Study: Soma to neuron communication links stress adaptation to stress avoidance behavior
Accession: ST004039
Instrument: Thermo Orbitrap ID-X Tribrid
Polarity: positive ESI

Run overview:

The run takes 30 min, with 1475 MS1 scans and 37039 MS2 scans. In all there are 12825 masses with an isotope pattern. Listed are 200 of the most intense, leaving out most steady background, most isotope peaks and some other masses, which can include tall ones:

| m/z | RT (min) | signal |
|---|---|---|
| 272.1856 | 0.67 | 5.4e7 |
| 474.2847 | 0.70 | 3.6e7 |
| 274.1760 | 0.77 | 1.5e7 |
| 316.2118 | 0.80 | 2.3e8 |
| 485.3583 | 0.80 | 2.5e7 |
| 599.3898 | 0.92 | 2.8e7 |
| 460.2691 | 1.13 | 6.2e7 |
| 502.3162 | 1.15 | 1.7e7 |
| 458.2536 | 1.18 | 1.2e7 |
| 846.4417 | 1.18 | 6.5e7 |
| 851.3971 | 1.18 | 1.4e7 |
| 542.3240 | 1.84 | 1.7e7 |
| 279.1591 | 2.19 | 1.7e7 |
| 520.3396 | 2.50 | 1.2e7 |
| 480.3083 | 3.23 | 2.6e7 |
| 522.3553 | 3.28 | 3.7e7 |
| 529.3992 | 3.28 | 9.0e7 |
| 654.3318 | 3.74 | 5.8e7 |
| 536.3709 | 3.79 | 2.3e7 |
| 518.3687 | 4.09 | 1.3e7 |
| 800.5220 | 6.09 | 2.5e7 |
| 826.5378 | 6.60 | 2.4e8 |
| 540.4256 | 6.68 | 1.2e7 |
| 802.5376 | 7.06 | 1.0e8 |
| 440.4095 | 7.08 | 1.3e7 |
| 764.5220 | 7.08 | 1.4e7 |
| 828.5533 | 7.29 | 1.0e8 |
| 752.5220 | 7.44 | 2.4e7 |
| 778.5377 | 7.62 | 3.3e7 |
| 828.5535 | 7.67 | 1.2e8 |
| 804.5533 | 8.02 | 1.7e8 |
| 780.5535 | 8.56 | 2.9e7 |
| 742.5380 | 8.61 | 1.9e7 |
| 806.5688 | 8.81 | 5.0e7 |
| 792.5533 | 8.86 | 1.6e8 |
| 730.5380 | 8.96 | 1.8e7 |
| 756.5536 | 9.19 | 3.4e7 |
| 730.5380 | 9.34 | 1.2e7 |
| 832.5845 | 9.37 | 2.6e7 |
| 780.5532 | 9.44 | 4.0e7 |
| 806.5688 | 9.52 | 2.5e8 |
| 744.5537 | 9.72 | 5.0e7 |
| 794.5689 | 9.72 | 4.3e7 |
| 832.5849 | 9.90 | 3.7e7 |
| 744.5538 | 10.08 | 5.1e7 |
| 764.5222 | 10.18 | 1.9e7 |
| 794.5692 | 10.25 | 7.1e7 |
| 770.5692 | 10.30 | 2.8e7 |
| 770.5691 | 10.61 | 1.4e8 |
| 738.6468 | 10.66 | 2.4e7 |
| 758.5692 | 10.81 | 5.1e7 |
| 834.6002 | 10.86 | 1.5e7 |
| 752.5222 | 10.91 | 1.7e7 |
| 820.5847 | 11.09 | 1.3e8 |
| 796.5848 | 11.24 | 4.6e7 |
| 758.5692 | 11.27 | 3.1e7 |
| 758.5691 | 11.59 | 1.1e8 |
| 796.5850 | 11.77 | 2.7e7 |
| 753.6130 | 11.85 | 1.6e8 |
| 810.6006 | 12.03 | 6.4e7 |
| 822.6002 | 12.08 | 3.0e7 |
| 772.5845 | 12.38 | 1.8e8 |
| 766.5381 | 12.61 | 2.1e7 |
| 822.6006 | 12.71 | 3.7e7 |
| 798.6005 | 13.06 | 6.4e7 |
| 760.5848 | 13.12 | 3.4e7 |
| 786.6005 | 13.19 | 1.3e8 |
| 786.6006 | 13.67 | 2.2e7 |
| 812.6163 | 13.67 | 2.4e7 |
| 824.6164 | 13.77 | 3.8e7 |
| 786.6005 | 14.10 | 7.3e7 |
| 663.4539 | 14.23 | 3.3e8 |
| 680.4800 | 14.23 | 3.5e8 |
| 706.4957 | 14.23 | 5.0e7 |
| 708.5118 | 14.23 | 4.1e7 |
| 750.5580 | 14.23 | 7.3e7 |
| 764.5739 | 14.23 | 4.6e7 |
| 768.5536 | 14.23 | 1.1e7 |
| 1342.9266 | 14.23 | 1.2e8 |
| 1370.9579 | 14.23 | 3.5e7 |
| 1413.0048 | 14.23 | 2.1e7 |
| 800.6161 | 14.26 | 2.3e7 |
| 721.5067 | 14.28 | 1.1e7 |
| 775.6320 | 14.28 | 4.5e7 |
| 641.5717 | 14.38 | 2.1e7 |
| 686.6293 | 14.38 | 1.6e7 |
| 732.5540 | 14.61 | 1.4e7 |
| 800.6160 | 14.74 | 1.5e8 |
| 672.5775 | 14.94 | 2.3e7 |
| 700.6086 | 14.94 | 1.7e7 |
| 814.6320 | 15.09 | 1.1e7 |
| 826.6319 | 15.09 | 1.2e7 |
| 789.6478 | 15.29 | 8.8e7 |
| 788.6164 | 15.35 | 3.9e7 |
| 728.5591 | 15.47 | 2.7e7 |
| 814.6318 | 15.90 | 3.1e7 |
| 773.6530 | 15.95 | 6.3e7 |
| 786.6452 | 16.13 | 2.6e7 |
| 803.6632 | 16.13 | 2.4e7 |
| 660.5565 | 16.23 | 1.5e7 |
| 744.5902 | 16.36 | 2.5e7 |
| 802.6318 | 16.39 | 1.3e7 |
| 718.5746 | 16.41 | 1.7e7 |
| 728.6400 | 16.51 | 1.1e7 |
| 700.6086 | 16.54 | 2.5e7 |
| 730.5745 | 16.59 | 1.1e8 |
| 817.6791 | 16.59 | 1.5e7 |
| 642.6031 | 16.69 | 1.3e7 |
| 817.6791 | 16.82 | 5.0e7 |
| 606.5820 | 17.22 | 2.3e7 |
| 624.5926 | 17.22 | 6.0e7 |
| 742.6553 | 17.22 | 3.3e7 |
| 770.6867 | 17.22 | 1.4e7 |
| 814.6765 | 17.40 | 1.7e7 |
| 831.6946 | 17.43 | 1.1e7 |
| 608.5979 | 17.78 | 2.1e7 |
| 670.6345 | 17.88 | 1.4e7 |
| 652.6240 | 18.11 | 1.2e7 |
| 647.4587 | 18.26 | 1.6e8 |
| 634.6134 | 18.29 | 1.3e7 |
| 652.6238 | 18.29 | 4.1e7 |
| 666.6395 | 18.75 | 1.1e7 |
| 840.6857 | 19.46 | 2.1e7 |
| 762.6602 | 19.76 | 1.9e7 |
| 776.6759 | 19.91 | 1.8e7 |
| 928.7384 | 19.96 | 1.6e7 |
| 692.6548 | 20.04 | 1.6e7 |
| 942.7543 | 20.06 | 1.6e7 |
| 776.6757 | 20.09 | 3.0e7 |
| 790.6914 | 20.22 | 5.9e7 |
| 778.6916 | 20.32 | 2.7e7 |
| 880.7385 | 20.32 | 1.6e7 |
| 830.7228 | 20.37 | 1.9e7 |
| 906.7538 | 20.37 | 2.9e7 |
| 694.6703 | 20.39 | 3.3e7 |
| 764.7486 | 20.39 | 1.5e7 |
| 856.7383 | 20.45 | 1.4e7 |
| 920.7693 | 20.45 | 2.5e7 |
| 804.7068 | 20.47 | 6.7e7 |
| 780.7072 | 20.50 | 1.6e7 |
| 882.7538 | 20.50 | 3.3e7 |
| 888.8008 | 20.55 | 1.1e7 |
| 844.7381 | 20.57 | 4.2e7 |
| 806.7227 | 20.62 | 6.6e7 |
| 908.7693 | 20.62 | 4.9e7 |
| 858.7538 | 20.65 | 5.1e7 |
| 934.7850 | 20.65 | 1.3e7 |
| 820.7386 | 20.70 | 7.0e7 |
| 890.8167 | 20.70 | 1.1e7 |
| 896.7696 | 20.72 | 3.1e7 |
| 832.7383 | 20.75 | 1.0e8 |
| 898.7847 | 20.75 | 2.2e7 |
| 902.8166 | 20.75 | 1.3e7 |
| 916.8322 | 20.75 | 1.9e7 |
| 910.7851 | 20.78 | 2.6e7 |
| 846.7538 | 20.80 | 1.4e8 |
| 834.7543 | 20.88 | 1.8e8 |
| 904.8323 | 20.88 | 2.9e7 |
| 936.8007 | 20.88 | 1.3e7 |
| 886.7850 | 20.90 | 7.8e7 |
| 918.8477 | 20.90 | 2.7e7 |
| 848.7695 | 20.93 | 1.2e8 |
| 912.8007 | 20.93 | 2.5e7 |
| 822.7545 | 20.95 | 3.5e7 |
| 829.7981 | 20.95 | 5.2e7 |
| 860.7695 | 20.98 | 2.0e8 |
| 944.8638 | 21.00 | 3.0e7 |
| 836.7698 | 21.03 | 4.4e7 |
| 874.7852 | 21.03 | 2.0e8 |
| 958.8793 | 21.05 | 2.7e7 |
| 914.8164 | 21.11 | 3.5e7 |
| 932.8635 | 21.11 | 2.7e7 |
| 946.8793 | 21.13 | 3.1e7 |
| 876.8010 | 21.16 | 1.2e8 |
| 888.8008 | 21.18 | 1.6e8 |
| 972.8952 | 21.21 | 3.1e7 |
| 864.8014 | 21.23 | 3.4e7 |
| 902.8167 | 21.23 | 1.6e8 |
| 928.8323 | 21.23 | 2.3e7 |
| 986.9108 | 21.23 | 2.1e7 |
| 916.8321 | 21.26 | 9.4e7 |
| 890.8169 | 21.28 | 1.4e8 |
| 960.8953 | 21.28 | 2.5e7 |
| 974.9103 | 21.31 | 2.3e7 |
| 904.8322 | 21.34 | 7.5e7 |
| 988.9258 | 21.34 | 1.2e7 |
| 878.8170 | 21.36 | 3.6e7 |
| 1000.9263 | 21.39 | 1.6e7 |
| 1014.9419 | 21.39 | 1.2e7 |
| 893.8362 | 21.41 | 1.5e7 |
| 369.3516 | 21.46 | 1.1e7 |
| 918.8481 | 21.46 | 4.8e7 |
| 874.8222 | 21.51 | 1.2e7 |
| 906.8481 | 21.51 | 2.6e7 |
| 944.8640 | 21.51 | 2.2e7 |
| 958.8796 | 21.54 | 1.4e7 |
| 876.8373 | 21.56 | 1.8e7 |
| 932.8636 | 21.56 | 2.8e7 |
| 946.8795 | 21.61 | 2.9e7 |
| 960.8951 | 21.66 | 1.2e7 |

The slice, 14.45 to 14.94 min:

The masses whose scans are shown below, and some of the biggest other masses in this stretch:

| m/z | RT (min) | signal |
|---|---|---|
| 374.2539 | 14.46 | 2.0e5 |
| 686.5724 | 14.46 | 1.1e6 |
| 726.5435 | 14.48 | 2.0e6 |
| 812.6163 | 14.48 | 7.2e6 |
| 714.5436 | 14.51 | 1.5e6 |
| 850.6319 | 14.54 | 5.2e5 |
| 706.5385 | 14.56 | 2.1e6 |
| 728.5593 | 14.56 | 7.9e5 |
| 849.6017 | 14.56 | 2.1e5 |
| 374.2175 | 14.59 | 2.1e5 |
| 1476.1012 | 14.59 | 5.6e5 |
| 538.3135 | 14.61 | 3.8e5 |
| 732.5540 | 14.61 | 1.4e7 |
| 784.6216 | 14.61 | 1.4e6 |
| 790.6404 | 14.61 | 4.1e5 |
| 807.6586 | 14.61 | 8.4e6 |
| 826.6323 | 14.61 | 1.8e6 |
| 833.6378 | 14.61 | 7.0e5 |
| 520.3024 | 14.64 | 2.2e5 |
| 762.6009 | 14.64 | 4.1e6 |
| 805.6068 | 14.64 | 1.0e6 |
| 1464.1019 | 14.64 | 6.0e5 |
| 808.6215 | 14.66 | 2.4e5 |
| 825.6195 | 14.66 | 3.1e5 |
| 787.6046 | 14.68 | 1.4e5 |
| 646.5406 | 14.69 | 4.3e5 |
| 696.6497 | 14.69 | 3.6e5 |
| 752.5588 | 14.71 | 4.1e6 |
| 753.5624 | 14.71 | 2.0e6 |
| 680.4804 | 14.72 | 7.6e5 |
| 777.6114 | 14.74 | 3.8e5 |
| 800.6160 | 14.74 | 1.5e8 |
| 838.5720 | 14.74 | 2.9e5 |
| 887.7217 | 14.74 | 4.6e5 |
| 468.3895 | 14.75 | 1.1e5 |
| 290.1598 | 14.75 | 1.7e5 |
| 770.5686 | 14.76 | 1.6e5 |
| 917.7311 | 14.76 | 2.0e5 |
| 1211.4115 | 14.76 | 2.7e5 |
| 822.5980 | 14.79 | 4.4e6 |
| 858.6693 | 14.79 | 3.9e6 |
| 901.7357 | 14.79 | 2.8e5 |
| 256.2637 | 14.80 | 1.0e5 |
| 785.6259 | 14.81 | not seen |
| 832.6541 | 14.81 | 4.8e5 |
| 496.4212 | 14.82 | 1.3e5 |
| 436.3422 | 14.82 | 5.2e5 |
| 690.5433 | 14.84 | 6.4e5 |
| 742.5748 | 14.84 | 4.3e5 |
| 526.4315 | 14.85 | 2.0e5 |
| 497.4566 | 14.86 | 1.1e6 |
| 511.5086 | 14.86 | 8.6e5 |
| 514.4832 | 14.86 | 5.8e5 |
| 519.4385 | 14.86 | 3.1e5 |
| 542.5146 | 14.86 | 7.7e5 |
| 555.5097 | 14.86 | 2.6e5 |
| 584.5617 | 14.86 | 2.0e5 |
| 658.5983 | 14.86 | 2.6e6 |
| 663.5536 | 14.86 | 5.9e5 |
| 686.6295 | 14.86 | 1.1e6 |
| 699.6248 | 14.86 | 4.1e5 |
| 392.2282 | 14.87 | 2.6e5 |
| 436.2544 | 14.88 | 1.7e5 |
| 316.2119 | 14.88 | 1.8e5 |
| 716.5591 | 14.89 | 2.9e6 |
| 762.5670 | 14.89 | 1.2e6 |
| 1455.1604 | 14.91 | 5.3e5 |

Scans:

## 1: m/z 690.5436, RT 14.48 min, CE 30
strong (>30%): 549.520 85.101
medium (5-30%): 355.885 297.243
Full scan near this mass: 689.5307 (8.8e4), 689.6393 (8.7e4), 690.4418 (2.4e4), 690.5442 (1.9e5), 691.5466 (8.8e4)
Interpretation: Best ion formula, uncertain: C38H77NO7P+.

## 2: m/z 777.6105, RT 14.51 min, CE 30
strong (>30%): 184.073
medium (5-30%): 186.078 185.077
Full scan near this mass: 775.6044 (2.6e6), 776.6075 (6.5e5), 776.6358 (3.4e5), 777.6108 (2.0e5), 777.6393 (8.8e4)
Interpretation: Best ion formula, uncertain: C42H86N2O8P+. This ion alone may not settle the call. (p = 0.83)

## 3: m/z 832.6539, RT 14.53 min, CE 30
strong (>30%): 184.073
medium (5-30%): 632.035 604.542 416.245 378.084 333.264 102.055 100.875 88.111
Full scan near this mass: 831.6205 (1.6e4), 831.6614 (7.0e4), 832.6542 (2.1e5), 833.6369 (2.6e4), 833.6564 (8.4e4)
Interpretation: Fragments with one fitting formula: 102.055 C4H8NO2+, 88.111 C5H14N+. No confident formula. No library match.

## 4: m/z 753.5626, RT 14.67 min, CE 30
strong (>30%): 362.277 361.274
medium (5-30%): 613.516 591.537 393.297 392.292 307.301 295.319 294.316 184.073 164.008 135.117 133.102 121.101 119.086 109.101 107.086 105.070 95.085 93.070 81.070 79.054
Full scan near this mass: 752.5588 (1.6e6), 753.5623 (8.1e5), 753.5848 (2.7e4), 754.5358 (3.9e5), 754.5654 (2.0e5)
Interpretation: Composition C43H79NO7P+; not identified further. (p = 0.96) Class: Glycerophospholipids. What was isolated is the M+1 isotope of that ion.

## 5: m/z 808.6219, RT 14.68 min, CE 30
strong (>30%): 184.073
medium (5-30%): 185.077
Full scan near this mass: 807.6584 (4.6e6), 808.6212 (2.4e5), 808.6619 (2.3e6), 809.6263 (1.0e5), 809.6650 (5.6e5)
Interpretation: Best ion formula, uncertain: C47H87NO7P+. The spectrum may be mixed.

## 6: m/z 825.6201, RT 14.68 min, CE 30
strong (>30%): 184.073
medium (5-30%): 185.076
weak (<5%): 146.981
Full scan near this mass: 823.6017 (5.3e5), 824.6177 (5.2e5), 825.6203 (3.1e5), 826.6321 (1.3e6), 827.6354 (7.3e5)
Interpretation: Best ion formula, uncertain: C47H87NO8P+.

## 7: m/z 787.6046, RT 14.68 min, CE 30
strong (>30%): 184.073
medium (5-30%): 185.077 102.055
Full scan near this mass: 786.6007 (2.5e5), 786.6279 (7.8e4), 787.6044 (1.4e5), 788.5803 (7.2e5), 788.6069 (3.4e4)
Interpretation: Composition C44H85NO8P+; not identified further. (p = 0.97) Class: Glycerophospholipids. What was isolated is the M+1 isotope of that ion.

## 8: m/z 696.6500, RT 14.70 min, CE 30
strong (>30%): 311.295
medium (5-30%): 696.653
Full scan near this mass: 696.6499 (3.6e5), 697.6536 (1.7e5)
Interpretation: Best ion formula, uncertain: C43H86NO5+. (p = 0.88)

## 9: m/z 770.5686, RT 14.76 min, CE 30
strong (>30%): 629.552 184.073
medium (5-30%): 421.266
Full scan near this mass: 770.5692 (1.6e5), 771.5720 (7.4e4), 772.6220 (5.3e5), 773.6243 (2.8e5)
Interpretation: Composition C43H81NO8P+; not identified further.

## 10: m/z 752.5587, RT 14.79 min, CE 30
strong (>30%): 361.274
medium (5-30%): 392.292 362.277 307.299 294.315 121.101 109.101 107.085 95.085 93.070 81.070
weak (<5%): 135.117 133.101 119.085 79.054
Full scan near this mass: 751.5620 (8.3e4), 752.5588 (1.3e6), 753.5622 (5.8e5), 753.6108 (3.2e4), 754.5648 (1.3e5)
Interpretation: Composition C43H79NO7P+; not identified further. (p = 1.00) Class: Glycerophospholipids.

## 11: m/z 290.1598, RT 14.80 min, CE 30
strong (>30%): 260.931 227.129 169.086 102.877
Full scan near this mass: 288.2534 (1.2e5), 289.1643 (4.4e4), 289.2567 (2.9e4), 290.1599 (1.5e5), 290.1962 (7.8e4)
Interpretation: Best ion formula, uncertain: C13H24NO6+.

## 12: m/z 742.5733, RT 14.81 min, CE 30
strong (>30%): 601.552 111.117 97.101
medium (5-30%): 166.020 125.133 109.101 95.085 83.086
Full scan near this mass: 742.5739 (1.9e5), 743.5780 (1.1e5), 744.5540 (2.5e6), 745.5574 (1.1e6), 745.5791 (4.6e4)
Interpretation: Precursor loses C2H8NO4P to 601.552. Composition C42H81NO7P+; not identified further. (p = 0.97) Class: Glycerophospholipids.

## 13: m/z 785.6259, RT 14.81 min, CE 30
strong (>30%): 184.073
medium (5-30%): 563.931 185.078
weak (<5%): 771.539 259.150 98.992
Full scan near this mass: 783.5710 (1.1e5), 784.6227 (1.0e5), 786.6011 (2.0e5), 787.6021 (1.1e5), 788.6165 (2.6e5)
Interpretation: Best ion formula, uncertain: C45H87NO7P+.

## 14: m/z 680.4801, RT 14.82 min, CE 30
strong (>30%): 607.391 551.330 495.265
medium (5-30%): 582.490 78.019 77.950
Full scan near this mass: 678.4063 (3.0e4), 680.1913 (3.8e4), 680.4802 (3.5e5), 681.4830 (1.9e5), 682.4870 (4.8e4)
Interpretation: Tentatively Tris(2,4-di-tert-butylphenyl)phosphate, CC(C)(C)c1ccc(OP(=O)(Oc2ccc(C(C)(C)C)cc2C(C)(C)C)Oc2ccc(C(C)(C)C)cc2C(C)(C)C)c(C(C)(C)C)c1 or a related isomer (C42H63O4P, [M+NH4]+). (p = 0.61). Class: Organic phosphoric acids and derivatives.
Candidates for C42H63O4P [M+NH4]+, with the chance of each:
Tris(2,4-di-tert-butylphenyl)phosphate, CC(C)(C)c1ccc(OP(=O)(Oc2ccc(C(C)(C)C)cc2C(C)(C)C)Oc2ccc(C(C)(C)C)cc2C(C)(C)C)c(C(C)(C)C)c1 (42%)
other (58%)

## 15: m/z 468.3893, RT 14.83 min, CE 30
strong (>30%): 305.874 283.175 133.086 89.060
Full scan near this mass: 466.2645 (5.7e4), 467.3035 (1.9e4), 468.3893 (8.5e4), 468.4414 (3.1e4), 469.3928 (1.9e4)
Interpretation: C24H54NO7+; most likely C24H50O7 as [M+NH4]+. No structure assigned. (p = 0.72).
Candidates for C24H50O7 [M+NH4]+, with the chance of each:
Hexaethylene glycol monododecyl ether, CCCCCCCCCCCCOCCOCCOCCOCCOCCOCCO (26%)
other (74%)

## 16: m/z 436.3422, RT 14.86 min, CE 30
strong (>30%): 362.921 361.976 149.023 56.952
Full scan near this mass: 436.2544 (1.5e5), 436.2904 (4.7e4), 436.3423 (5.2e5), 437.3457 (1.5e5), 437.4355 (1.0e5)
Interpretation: Best ion formula, uncertain: C26H46NO4+. Much of the strong signal is not assigned to this ion.

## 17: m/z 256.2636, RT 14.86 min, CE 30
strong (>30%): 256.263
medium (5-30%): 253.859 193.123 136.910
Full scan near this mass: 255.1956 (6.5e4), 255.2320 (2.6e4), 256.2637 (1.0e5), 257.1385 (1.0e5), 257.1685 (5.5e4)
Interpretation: Best ion formula, uncertain: C16H34NO+. This ion alone may not settle the call.

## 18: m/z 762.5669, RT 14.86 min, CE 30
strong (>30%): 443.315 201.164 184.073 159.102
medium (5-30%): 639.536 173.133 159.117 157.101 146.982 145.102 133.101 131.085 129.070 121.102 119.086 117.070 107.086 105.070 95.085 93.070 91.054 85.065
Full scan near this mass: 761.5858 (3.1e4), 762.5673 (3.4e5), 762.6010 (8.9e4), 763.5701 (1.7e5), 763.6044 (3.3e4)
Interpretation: Fragments with one fitting formula: 131.085 C10H11+, 119.086 C9H11+, 117.070 C9H9+, 105.070 C8H9+, 91.054 C7H7+. No confident formula. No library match.

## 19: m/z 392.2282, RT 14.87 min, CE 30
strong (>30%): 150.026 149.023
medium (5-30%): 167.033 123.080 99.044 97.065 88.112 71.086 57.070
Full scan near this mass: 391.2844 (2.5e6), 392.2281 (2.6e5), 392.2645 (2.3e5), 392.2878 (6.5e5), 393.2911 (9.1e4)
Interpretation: Best ion formula, uncertain: C18H34NO8+. This spectrum alone may not be enough to confirm it. (p = 0.69) The spectrum may be mixed.

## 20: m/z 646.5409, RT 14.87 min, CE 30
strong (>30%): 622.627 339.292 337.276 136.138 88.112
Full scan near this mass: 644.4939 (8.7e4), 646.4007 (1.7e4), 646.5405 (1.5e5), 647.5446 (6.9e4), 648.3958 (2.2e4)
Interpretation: Best ion formula, uncertain: C40H72NO5+. A better scan would help confirm this. (p = 0.69)

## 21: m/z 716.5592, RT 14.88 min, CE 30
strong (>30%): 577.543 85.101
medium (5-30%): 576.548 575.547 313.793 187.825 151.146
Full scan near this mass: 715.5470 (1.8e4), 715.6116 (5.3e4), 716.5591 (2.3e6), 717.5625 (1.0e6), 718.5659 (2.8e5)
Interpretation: Best ion formula, uncertain: C40H79NO7P+.

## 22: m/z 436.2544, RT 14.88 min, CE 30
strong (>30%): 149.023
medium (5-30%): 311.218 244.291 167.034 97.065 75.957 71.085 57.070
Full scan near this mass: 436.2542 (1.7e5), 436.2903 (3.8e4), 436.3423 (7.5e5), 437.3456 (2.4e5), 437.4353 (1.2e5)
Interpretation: Fragments with one fitting formula: 71.085 C5H11+, 57.070 C4H9+. No confident formula. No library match. The spectrum may be mixed.

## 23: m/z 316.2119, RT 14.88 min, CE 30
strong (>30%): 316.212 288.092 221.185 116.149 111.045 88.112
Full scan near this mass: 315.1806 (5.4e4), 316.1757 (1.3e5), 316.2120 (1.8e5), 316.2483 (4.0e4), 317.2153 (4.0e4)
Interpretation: Composition C16H30NO5+; not identified further. A better scan would help confirm this. The spectrum may be mixed.

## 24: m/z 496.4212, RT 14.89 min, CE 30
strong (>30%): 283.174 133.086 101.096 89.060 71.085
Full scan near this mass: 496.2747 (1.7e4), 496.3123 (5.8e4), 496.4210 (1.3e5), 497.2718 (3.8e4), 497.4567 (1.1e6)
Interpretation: C26H58NO7+; most likely C26H54O7 as [M+NH4]+. No structure assigned. A better scan would help confirm this. (p = 0.85).
Candidates for C26H54O7 [M+NH4]+, with the chance of each:
3,6,9,12,15,18-Hexaoxadotriacontan-1-ol, CCCCCCCCCCCCCCOCCOCCOCCOCCOCCOCCO (28%)
CCCCCCCCCCCCC(C)OCCOCCOCCOCCOCCOCCO (in silico) (5%)
other (67%)

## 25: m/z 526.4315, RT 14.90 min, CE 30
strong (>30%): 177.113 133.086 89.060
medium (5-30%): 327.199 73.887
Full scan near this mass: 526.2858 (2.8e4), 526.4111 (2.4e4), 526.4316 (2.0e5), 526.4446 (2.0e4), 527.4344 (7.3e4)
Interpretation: Best ion formula, uncertain: C27H60NO8+. (p = 0.62) Class: Organooxygen compounds.

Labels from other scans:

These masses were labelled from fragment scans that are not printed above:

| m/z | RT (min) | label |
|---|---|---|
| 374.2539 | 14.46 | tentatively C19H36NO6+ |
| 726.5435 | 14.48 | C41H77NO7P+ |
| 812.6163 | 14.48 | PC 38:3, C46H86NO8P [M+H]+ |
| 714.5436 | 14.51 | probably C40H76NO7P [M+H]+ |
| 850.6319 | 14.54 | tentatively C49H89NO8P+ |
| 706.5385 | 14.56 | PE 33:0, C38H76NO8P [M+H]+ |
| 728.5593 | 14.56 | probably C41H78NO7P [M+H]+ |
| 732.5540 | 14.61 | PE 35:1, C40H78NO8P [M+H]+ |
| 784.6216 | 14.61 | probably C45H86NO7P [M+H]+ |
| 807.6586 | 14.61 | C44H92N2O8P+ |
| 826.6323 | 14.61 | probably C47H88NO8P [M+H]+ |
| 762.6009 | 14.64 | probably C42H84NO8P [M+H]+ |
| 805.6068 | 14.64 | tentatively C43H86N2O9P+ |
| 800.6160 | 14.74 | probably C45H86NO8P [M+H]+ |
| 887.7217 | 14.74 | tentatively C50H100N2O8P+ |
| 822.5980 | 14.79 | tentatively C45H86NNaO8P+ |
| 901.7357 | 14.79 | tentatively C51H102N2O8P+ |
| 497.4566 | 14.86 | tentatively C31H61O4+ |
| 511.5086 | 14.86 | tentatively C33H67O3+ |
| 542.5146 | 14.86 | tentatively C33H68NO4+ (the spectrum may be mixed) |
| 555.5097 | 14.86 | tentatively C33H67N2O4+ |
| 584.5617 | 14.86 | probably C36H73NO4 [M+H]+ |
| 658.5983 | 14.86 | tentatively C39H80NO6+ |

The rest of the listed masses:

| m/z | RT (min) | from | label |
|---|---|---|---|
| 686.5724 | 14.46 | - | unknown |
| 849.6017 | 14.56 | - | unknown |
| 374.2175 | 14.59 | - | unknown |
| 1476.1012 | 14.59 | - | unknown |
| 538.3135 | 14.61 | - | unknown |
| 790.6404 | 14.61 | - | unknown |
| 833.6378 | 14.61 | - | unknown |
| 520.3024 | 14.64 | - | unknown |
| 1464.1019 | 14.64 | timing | probably [2M+H]+ of the molecule that gives 732.5540 (PE 35:1) |
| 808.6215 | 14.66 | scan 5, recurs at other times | tentatively C47H87NO7P+ (the spectrum may be mixed) (perhaps background, or a peak's tail) |
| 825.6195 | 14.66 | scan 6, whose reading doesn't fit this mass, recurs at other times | unknown (perhaps background, or a peak's tail) |
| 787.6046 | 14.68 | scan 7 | perhaps an isotope peak of C44H85NO8P+ |
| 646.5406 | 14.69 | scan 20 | tentatively C40H72NO5+ |
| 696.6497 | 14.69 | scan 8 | tentatively C43H86NO5+ |
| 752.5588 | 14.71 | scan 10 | C43H79NO7P+ |
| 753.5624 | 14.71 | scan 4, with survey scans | probably an isotope peak of 752.5588 |
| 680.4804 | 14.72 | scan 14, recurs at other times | tentatively Tris(2,4-di-tert-butylphenyl)phosphate or an isomer, C42H63O4P [M+NH4]+, usually a lab contaminant (perhaps background, or a peak's tail) |
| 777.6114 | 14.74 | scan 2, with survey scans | probably an isotope peak of 774.6007, and not the ion that its scan alone suggests |
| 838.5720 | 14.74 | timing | probably [M+K]+ of the molecule that gives 800.6160 (C45H86NO8P) |
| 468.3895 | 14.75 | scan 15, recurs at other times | probably C24H50O7 [M+NH4]+ (perhaps background, or a peak's tail) |
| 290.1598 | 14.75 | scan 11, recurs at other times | tentatively C13H24NO6+ (perhaps background, or a peak's tail) |
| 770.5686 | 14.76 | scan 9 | probably C43H81NO8P+ |
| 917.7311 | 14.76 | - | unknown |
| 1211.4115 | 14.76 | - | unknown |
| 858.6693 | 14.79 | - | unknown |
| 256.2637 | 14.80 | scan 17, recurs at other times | tentatively C16H34NO+ (perhaps background, or a peak's tail) |
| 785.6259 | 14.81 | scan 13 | perhaps an isotope peak of C45H87NO7P+ (not in the survey scan, so doubtful) |
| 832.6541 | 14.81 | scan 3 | unknown |
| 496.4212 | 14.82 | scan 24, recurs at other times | probably C26H54O7 [M+NH4]+ (perhaps background, or a peak's tail) |
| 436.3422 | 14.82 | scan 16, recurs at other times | tentatively C26H46NO4+ (the spectrum may be mixed) (perhaps background, or a peak's tail) |
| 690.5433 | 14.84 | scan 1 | tentatively C38H77NO7P+ |
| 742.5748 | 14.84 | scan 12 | C42H81NO7P+ |
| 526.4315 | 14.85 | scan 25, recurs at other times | tentatively C27H60NO8+ (perhaps background, or a peak's tail) |
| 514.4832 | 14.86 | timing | probably [M+NH4]+ of the molecule that gives 497.4566 (tentatively C31H60O4) |
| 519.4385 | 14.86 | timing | probably [M+Na]+ of the molecule that gives 497.4566 (tentatively C31H60O4) |
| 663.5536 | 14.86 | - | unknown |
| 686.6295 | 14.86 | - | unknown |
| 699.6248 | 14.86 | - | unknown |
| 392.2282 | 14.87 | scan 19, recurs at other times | tentatively C18H34NO8+ (the spectrum may be mixed) (perhaps background, or a peak's tail) |
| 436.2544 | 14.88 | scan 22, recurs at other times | unknown (perhaps background, or a peak's tail) |
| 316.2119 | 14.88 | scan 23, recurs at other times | probably C16H30NO5+ (the spectrum may be mixed) (perhaps background, or a peak's tail) |
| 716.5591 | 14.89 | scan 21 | tentatively C40H79NO7P+ |
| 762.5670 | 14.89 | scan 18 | unknown |
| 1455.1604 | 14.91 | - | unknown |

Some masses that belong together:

- At 14.61 min, 2 masses probably come from one molecule, PE 35:1 (C40H78NO8P): 732.5540 [M+H]+ and 1464.1019 [2M+H]+.
- At 14.74 min, 2 masses probably come from one molecule, C45H86NO8P: 800.6160 [M+H]+ and 838.5720 [M+K]+.
- At 14.86 min, 3 masses probably come from one molecule, C31H60O4: 497.4566 [M+H]+, 519.4385 [M+Na]+ and 514.4832 [M+NH4]+.